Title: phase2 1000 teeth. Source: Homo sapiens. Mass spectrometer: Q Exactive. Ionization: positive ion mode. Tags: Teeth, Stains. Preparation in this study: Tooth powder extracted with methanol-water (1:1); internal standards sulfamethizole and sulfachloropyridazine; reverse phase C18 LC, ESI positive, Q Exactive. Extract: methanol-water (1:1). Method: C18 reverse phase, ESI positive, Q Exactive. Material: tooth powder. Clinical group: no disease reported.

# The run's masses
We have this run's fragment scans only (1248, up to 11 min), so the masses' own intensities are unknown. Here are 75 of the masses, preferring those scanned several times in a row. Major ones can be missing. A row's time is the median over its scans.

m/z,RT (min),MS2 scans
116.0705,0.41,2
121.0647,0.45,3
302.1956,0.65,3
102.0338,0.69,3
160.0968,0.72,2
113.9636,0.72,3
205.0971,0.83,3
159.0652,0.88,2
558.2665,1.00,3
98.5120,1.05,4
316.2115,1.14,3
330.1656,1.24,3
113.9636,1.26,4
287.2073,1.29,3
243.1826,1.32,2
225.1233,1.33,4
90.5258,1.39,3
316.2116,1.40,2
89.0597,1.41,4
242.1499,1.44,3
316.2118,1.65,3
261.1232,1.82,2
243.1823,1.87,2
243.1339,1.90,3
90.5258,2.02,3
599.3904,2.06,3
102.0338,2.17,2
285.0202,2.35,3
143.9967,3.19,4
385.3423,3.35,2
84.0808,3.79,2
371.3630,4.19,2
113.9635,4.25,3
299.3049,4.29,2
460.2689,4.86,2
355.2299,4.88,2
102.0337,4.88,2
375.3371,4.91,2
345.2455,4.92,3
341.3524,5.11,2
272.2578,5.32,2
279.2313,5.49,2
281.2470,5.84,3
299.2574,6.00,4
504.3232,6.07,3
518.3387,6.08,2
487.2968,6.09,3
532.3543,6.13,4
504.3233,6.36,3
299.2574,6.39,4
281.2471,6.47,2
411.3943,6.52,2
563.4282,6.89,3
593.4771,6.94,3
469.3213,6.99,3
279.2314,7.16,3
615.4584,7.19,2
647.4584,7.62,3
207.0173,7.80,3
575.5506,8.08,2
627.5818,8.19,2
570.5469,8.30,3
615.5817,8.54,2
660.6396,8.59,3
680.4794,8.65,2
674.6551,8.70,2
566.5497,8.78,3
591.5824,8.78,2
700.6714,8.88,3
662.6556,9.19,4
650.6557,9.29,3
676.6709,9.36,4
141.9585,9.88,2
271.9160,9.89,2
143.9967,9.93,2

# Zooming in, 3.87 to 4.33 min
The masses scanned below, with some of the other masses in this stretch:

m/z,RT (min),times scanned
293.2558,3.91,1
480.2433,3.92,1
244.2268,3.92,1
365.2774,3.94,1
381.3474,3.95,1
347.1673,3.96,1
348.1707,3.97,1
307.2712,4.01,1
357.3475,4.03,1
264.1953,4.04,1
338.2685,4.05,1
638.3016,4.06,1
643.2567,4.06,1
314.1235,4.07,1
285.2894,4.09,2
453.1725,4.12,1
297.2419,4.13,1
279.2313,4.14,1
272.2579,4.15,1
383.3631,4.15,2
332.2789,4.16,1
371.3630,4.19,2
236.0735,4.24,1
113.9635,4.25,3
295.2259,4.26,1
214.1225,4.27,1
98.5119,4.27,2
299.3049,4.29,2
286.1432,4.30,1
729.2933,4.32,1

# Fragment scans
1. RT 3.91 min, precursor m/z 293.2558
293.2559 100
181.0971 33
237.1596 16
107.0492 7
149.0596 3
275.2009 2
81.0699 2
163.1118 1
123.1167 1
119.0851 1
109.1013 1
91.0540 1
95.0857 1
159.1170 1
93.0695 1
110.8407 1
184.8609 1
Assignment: Ion formula C16H34N2NaO+; adduct and structure open. Another ion of the same compound would help confirm this.

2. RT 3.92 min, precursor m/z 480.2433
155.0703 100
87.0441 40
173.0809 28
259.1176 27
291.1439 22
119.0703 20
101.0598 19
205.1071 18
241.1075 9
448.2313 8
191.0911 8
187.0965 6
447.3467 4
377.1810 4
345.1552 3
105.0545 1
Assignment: Ion C21H38NO11+, likely [M+NH4]+ of C21H34O11; structure open. Class: Carboxylic acids and derivatives.
Peak assignments:
  87.0441 = C4H7O2+
  101.0598 = C5H9O2+
  119.0703 = C5H11O3+
  155.0703 = C8H11O3+
  173.0809 = C8H13O4+
  187.0965 = C9H15O4+
  191.0911 = C8H15O5+
  205.1071 = C9H17O5+
  241.1075 = C12H17O5+
  259.1176 = C12H19O6+
  291.1439 = C13H23O7+ (loss of C8H15NO4)
Candidates for C21H34O11 [M+NH4]+, with the chance of each:
  COC(=O)CC(C)OC(=O)CC(C)OC(=O)CC(C)OC(=O)CC(C)OC(=O)CC(C)O (in silico) (0.18)
  something else (0.82)

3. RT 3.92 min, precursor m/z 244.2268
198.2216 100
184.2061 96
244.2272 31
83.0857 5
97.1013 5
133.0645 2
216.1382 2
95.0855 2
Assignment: Ion C14H30NO2+, likely [M+H]+ of C14H29NO2; structure open.
Peak assignments:
  83.0857 = C6H11+ (loss of C8H19NO2)
  97.1013 = C7H13+ (loss of C7H17NO2)
  184.2061 = C12H26N+ (loss of C2H4O2)
  198.2216 = C13H28N+ (loss of CH2O2)
  244.2272 = precursor

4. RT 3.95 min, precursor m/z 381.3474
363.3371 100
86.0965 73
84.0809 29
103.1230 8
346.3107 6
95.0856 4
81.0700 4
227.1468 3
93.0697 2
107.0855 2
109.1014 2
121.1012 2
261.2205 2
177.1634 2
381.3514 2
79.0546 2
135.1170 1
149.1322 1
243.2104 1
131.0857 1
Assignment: Ion C23H45N2O2+, likely [M+H]+ of C23H44N2O2; structure open.
Peak assignments:
  84.0809 = C5H10N+
  86.0965 = C5H12N+
  103.1230 = C5H15N2+
  346.3107 = C23H40NO+ (loss of H2O + NH3)
  363.3371 = C23H43N2O+ (loss of H2O)
  381.3514 = precursor

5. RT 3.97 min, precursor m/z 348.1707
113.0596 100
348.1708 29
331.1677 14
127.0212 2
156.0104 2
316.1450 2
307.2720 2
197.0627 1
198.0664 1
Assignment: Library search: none. Ranked ion formulas (unconfirmed): C21H22N3O2+ 0.85. Top candidate: [M+H]+ of C21H21N3O2. Fragments with one fitting formula: 113.0596 C6H9O2+.

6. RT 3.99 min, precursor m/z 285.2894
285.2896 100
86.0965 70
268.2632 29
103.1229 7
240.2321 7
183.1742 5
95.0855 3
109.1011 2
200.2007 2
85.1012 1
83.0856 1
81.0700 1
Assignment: Ion C17H37N2O+, likely [M+H]+ of C17H36N2O; structure open.
Peak assignments:
  86.0965 = C5H12N+ (loss of C12H25NO)
  95.0855 = C7H11+
  103.1229 = C5H15N2+ (loss of C12H22O)
  183.1742 = C12H23O+ (loss of C5H14N2)
  240.2321 = C15H30NO+ (loss of C2H7N)
  268.2632 = C17H34NO+ (loss of NH3)
  285.2896 = precursor

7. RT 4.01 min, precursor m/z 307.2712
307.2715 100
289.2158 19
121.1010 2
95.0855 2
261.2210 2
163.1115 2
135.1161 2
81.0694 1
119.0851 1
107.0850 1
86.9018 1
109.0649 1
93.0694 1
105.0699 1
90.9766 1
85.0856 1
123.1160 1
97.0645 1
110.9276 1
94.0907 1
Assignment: Appears at about the same time as scan 6, and together they fit one molecule, C17H36N2O, as [M+H]+ there and [M+Na]+ here. The ion is then C17H36N2NaO+.

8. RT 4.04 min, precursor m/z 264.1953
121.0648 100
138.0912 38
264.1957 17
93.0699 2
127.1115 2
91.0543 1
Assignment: N-[2-(4-hydroxyphenyl)ethyl]octanamide, CCCCCCCC(=O)NCCc1ccc(O)cc1; C16H25NO2, [M+H]+. No standard was run. Class: Phenols.
Peak assignments:
  121.0648 = C8H9O+ (loss of C8H17NO)
  138.0912 = C8H12NO+ (loss of C8H14O)
  264.1957 = precursor
Candidates for C16H25NO2 [M+H]+, with the chance of each:
  N-[2-(4-hydroxyphenyl)ethyl]octanamide, CCCCCCCC(=O)NCCc1ccc(O)cc1 (0.92)
  something else (0.08)

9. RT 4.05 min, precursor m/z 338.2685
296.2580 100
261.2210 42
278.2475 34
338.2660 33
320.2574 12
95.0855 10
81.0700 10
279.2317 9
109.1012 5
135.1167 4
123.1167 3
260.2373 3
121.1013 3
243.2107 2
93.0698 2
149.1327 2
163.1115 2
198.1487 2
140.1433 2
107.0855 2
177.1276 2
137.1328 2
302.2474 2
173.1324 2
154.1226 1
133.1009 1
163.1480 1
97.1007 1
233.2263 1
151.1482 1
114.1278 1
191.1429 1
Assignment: Ion formula C20H36NO3+; adduct and structure open.
Peak assignments:
  81.0700 = C6H9+
  95.0855 = C7H11+
  109.1012 = C8H13+
  261.2210 = C18H29O+ (loss of C2H7NO2)
  278.2475 = C18H32NO+ (loss of C2H4O2)
  279.2317 = C18H31O2+ (loss of C2H5NO)
  296.2580 = C18H34NO2+ (loss of C2H2O)
  320.2574 = C20H34NO2+ (loss of H2O)
  338.2660 = precursor
Candidates for C20H35NO3 [M+H]+, with the chance of each:
  2-acetamidooctadeca-9,12-dienoic acid, CCCCCC=CCC=CCCCCCCC(NC(C)=O)C(=O)O (0.25)
  [(2S,3R,11E)-2-acetamidohexadeca-11,15-dien-3-yl] acetate, C=CCCC=CCCCCCCCC(OC(C)=O)C(C)NC(C)=O (0.12)
  CC(=O)NCCCCCC=CCC=CCCCCCCCC(=O)O (in silico) (0.03)
  something else (0.60)

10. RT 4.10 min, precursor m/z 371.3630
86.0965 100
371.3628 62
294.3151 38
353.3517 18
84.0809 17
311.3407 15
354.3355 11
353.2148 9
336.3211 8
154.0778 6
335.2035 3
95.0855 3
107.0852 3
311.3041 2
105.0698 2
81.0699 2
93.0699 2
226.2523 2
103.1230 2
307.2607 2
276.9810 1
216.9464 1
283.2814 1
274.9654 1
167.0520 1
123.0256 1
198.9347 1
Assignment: Ion C22H47N2O2+, likely [M+H]+ of C22H46N2O2; structure open.
Peak assignments:
  84.0809 = C5H10N+
  86.0965 = C5H12N+
  294.3151 = C20H40N+ (loss of C2H7NO2)
  311.3407 = C20H43N2+ (loss of C2H4O2)
  353.3517 = C22H45N2O+ (loss of H2O)
  354.3355 = C22H44NO2+ (loss of NH3)
  371.3628 = precursor
Candidates for C22H46N2O2 [M+H]+, with the chance of each:
  CCCCCCCCCCCCCCC(O)CC(=O)NCCCCCN (in silico) (0.13)
  CCCCCCCCCCCCCCCC(O)CC(=O)NCCCCN (in silico) (0.04)
  CCCCCCCCCCCCCCCCC(O)CC(=O)NCCCN (in silico) (0.04)
  CCCCCCC(O)CCCCCCCCCCC(=O)NCCCCN (in silico) (0.03)
  something else (0.76)

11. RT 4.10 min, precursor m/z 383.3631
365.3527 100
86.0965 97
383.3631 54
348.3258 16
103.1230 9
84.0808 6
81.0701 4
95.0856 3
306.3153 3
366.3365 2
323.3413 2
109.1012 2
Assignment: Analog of 3-hydroxytetradecanoyl cadaverine (CCCCCCCCCCCC(O)CC(=O)NCCCCCN); mass difference +54.0470, +C4H6. Likely C23H46N2O2, observed as [M+H]+. The link is tentative.
Peak assignments:
  81.0701 = C6H9+
  84.0808 = C5H10N+
  86.0965 = C5H12N+
  103.1230 = C5H15N2+
  109.1012 = C8H13+
  348.3258 = C23H42NO+ (loss of H2O + NH3)
  365.3527 = C23H45N2O+ (loss of H2O)
  366.3365 = C23H44NO2+ (loss of NH3)
  383.3631 = precursor

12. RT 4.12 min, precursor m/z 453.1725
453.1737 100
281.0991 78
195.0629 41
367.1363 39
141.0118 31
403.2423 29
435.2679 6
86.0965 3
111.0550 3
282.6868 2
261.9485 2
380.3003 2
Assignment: Ion C20H30NaO10+, likely [M+Na]+ of C20H30O10; structure open.
Peak assignments:
  195.0629 = C8H12NaO4+
  281.0991 = C12H18NaO6+ (loss of C8H12O4)
  367.1363 = C16H24NaO8+ (loss of C4H6O2)
  453.1737 = precursor
Candidates for C20H30O10 [M+Na]+, with the chance of each:
  CC1CC(=O)OC(C)CC(=O)OC(C)CC(=O)OC(C)CC(=O)OC(C)CC(=O)O1 (0.51)
  CCC1OC(=O)C(CC)OC(=O)C(CC)OC(=O)C(CC)OC(=O)C(CC)OC1=O (0.04)
  something else (0.45)

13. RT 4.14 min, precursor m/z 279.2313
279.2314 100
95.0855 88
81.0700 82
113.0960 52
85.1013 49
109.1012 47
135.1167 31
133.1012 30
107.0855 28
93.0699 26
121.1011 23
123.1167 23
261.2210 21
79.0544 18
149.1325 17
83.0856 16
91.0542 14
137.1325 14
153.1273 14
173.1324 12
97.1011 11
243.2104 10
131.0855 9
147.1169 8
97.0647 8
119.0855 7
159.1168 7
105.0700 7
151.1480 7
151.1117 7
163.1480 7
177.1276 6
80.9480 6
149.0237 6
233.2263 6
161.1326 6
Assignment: Ion formula C18H31O2+; adduct and structure open.
Peak assignments:
  79.0544 = C6H7+
  81.0700 = C6H9+ (loss of C12H22O2)
  83.0856 = C6H11+ (loss of C12H20O2)
  85.1013 = C6H13+ (loss of C12H18O2)
  91.0542 = C7H7+ (loss of C11H24O2)
  93.0699 = C7H9+ (loss of C11H22O2)
  95.0855 = C7H11+ (loss of C11H20O2)
  97.0647 = C6H9O+ (loss of C12H22O)
  97.1011 = C7H13+ (loss of C11H18O2)
  105.0700 = C8H9+ (loss of C10H22O2)
  107.0855 = C8H11+ (loss of C10H20O2)
  109.1012 = C8H13+ (loss of C10H18O2)
  113.0960 = C7H13O+ (loss of C11H18O)
  119.0855 = C9H11+ (loss of C9H20O2)
  121.1011 = C9H13+ (loss of C9H18O2)
  123.1167 = C9H15+ (loss of C9H16O2)
  131.0855 = C10H11+
  133.1012 = C10H13+ (loss of C8H18O2)
  135.1167 = C10H15+ (loss of C8H16O2)
  137.1325 = C10H17+ (loss of C8H14O2)
  147.1169 = C11H15+ (loss of C7H16O2)
  149.1325 = C11H17+ (loss of C7H14O2)
  151.1117 = C10H15O+ (loss of C8H16O)
  151.1480 = C11H19+ (loss of C7H12O2)
  153.1273 = C10H17O+ (loss of C8H14O)
  161.1326 = C12H17+ (loss of C6H14O2)
  163.1480 = C12H19+ (loss of C6H12O2)
  177.1276 = C12H17O+ (loss of C6H14O)
  233.2263 = C17H29+ (loss of CH2O2)
  243.2104 = C18H27+ (loss of 2 H2O)
  261.2210 = C18H29O+ (loss of H2O)
  279.2314 = precursor

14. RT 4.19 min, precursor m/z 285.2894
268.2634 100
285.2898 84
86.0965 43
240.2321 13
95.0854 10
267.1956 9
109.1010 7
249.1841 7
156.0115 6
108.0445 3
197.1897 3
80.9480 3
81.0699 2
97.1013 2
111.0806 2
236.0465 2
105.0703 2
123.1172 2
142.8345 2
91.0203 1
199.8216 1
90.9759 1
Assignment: Ion C17H37N2O+, likely [M+H]+ of C17H36N2O; structure open.
Peak assignments:
  86.0965 = C5H12N+ (loss of C12H25NO)
  95.0854 = C7H11+
  109.1010 = C8H13+
  240.2321 = C15H30NO+ (loss of C2H7N)
  268.2634 = C17H34NO+ (loss of NH3)
  285.2898 = precursor

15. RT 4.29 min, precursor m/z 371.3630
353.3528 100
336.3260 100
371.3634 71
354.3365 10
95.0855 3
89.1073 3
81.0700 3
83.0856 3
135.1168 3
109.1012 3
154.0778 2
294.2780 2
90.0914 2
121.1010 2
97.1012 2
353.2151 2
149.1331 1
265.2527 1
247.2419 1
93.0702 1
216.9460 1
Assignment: Ion C22H47N2O2+, likely [M+H]+ of C22H46N2O2; structure open. Class: Fatty Acyls.
Peak assignments:
  336.3260 = C22H42NO+ (loss of H2O + NH3)
  353.3528 = C22H45N2O+ (loss of H2O)
  354.3365 = C22H44NO2+ (loss of NH3)
  371.3634 = precursor
Candidates for C22H46N2O2 [M+H]+, with the chance of each:
  CCCCCCC(O)CCCCCCCCCCC(=O)NCCCCN (in silico) (0.12)
  CCCCCCCCC(O)CCCCCCCCC(=O)NCCCCN (in silico) (0.04)
  CCCCCCCCCC(O)CCCCCCCC(=O)NCCCCN (in silico) (0.03)
  something else (0.81)

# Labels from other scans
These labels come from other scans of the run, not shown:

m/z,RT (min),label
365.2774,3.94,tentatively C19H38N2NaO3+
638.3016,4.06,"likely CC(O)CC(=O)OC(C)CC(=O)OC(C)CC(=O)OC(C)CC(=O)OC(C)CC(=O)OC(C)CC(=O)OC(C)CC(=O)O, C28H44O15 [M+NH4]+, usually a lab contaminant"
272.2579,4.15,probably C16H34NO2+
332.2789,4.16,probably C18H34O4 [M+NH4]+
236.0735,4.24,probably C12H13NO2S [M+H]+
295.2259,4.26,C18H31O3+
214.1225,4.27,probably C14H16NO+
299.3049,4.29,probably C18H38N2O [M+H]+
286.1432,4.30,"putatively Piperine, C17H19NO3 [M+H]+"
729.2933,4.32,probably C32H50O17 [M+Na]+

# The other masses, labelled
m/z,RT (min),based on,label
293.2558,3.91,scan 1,probably C16H34N2NaO+
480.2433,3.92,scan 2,probably C21H34O11 [M+NH4]+
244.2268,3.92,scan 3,probably C14H29NO2 [M+H]+
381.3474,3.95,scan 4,probably C23H44N2O2 [M+H]+
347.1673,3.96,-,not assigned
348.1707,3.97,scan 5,not assigned
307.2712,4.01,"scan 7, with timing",probably [M+Na]+ of the molecule that gives 285.2894 (C17H36N2O)
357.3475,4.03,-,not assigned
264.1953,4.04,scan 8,"N-[2-(4-hydroxyphenyl)ethyl]octanamide, C16H25NO2 [M+H]+"
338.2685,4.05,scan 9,C20H36NO3+
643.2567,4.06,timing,"probably [M+Na]+ of the molecule that gives 638.3016 (C28H44O15), usually a lab contaminant"
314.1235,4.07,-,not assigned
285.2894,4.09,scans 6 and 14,probably C17H36N2O [M+H]+
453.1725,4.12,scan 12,probably C20H30O10 [M+Na]+
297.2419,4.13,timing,probably [M+H-H2O]+ of the molecule that gives 332.2789 (C18H34O4)
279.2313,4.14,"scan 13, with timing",probably [M+H-2H2O]+ of the molecule that gives 332.2789 (C18H34O4)
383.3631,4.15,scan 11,probably C23H46N2O2 [M+H]+
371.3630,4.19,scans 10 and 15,probably C22H46N2O2 [M+H]+
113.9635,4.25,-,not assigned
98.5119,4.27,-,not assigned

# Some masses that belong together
- At 4.06 min, 2 masses probably come from one molecule, likely CC(O)CC(=O)OC(C)CC(=O)OC(C)CC(=O)OC(C)CC(=O)OC(C)CC(=O)OC(C)CC(=O)OC(C)CC(=O)O (C28H44O15), usually a lab contaminant: 638.3016 [M+NH4]+ and 643.2567 [M+Na]+.
- At 4.09 min, 2 masses probably come from one molecule, C17H36N2O: 285.2894 [M+H]+ and 307.2712 [M+Na]+.
- At 4.16 min, 3 masses probably come from one molecule, C18H34O4: 332.2789 [M+NH4]+, 297.2419 [M+H-H2O]+ and 279.2313 [M+H-2H2O]+.